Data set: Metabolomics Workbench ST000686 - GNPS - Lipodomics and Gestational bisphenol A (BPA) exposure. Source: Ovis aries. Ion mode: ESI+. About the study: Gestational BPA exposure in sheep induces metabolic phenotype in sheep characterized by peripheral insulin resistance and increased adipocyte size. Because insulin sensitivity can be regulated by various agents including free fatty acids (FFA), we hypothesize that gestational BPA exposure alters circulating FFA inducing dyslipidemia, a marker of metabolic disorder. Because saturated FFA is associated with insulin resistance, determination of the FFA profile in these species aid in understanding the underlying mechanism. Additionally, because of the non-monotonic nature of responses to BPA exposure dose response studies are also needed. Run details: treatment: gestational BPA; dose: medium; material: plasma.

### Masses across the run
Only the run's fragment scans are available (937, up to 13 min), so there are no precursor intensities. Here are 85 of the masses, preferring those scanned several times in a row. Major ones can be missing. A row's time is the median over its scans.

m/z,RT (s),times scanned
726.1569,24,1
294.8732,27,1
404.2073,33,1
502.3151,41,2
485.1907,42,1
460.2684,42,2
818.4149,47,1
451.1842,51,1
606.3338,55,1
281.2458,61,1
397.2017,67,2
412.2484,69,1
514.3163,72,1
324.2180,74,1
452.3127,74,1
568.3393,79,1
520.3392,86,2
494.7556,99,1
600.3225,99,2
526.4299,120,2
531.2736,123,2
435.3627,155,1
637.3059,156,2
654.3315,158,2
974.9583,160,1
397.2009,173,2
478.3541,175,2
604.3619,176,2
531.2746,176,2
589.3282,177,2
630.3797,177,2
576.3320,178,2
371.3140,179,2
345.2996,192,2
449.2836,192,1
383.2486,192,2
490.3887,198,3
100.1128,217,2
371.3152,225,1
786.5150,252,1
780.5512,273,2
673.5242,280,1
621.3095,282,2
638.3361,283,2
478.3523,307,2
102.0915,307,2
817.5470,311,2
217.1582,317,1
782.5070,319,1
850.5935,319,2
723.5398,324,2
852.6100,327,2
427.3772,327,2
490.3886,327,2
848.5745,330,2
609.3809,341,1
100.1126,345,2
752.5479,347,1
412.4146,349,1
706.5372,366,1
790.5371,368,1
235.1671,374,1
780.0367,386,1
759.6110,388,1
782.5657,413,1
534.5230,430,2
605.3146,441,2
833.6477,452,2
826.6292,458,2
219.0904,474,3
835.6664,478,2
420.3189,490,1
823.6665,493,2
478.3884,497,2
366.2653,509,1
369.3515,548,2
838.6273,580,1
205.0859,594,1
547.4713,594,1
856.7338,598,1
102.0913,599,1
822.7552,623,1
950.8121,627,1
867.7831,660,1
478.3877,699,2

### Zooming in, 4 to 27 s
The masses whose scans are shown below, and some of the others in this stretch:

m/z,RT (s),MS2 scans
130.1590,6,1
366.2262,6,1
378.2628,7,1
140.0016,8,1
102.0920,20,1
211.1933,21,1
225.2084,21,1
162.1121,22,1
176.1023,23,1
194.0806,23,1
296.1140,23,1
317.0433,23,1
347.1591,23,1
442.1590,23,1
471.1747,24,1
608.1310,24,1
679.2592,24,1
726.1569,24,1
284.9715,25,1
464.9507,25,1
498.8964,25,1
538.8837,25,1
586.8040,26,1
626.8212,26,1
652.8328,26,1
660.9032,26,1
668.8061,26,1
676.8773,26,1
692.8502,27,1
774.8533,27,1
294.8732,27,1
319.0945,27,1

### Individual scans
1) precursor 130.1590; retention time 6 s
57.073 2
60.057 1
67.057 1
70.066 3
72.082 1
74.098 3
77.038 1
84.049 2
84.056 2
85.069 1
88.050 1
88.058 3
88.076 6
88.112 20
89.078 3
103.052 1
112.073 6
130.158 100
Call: Ion formula C8H20N+; adduct and structure open.

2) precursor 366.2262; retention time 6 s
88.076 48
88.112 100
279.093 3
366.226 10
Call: Candidate ion formulas, none certain: C20H32NO5+, score 0.52. If C20H32NO5+: fragments: 88.112 C5H14N+, 88.076 C4H10NO+.

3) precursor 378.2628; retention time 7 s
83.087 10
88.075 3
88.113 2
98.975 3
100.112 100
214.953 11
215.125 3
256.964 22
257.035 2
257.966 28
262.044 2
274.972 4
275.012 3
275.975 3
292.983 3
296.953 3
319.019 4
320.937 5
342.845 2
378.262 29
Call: Ion C22H36NO4+, likely [M+H]+ of C22H35NO4; structure open. Estimated probability 0.83.
Annotated peaks: 100.112 C6H14N+; 378.262 C22H36NO4+ (precursor)
Possible structures for C22H35NO4 [M+H]+ (probability): CCCCCCCCOC(=O)c1ccccc1C(=O)OCCN(CC)CC (16%); not listed (84%)

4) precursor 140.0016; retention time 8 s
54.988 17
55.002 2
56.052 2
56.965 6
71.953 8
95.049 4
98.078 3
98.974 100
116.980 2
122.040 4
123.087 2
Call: Reads as inorganic or metal-containing ion. Estimated probability 0.80.

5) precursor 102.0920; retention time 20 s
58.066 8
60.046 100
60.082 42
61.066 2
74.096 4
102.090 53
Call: Best ion formula, uncertain: C5H12NO+.

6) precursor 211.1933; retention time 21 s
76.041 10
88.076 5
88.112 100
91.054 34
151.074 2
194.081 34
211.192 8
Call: Small ions: 88.112 C5H14N+.

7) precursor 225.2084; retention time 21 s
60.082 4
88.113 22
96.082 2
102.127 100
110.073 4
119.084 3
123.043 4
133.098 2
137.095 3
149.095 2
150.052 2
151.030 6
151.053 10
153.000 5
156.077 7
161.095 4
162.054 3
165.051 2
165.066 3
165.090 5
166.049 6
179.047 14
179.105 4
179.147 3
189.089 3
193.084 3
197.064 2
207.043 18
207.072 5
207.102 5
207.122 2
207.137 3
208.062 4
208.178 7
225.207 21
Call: Small ions: 102.127 C6H16N+, 88.113 C5H14N+.

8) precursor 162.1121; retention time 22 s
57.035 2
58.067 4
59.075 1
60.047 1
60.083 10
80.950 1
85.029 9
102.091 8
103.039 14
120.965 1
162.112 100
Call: Ion formula C7H16NO3+; adduct and structure open. A better scan would help confirm this. Estimated probability 0.97.
Annotated peaks: 85.029 C4H5O2+; 102.091 C5H12NO+ (loss of C2H4O2); 103.039 C4H7O3+ (loss of C3H9N); 162.112 C7H16NO3+ (precursor)

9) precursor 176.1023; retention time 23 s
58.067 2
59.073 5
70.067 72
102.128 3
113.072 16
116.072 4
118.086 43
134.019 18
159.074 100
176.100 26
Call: Ion formula C6H14N3O3+; adduct and structure open. A better scan would help confirm this.

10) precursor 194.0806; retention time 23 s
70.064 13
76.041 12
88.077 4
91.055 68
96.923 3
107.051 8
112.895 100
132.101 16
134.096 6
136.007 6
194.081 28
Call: Ion formula C10H12NO3+; adduct and structure open.

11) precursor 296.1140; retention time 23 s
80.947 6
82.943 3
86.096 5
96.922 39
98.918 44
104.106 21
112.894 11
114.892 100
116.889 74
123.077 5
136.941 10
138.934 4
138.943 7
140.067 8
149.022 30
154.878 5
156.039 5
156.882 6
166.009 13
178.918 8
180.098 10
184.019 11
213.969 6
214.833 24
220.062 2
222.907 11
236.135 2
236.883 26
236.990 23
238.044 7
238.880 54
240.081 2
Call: Small ions: 104.106 C5H14NO+, 86.096 C5H12N+. Often a marker: 104.106 (choline); isomers are possible.

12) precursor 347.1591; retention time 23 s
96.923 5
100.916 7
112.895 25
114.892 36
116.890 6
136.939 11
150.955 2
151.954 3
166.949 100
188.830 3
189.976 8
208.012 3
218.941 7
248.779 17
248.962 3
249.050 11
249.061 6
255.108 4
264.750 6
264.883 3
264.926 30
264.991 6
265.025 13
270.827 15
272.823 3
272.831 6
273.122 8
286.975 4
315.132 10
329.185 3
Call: Best ion formula, uncertain: C18H23N2O5+. The call may need more than this one scan. Some main peaks are unassigned, so the spectrum may be mixed.

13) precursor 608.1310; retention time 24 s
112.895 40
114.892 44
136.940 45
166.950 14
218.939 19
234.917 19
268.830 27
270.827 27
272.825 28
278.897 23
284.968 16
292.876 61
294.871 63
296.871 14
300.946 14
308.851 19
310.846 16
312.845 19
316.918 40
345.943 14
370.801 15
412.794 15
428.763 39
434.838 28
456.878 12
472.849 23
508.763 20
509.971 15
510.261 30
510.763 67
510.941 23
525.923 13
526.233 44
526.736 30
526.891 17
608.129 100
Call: Reads as inorganic or metal-containing ion. Estimated probability 0.80.

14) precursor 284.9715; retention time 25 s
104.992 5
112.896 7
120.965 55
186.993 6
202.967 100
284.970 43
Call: Reads as inorganic or metal-containing ion. Estimated probability 0.80.

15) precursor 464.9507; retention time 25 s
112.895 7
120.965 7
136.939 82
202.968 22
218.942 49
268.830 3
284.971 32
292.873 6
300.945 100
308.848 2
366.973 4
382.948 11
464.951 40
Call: Reads as inorganic or metal-containing ion. Estimated probability 0.80.

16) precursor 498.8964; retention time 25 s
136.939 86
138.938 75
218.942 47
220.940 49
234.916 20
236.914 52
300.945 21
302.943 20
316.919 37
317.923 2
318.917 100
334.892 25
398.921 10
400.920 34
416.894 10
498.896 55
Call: Reads as inorganic or metal-containing ion. Estimated probability 0.80.

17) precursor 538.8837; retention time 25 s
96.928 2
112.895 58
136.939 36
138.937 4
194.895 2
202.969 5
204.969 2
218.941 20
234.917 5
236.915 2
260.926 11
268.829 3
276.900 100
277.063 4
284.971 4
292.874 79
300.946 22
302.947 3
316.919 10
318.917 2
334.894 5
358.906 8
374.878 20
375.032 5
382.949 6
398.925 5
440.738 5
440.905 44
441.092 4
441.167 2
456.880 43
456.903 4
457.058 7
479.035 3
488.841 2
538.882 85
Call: Reads as inorganic or metal-containing ion. Estimated probability 0.80.

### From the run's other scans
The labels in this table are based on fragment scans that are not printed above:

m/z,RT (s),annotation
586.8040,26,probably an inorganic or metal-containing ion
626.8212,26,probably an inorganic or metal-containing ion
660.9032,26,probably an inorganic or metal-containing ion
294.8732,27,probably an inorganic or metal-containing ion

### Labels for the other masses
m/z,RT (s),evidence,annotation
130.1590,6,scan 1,probably C8H20N+
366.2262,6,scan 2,unknown
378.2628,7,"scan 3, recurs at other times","probably C22H35NO4 [M+H]+ (perhaps background, or a peak's tail)"
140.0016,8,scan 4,probably an inorganic or metal-containing ion
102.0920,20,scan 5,tentatively C5H12NO+
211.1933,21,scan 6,unknown
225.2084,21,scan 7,unknown
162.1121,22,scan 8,probably C7H16NO3+
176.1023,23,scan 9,probably C6H14N3O3+
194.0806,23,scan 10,probably C10H12NO3+
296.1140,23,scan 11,unknown
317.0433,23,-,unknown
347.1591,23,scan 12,tentatively C18H23N2O5+ (the spectrum may be mixed)
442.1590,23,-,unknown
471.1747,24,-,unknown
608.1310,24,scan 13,probably an inorganic or metal-containing ion
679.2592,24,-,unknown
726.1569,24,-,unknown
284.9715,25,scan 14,probably an inorganic or metal-containing ion
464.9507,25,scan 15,probably an inorganic or metal-containing ion
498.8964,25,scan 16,probably an inorganic or metal-containing ion
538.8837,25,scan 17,probably an inorganic or metal-containing ion
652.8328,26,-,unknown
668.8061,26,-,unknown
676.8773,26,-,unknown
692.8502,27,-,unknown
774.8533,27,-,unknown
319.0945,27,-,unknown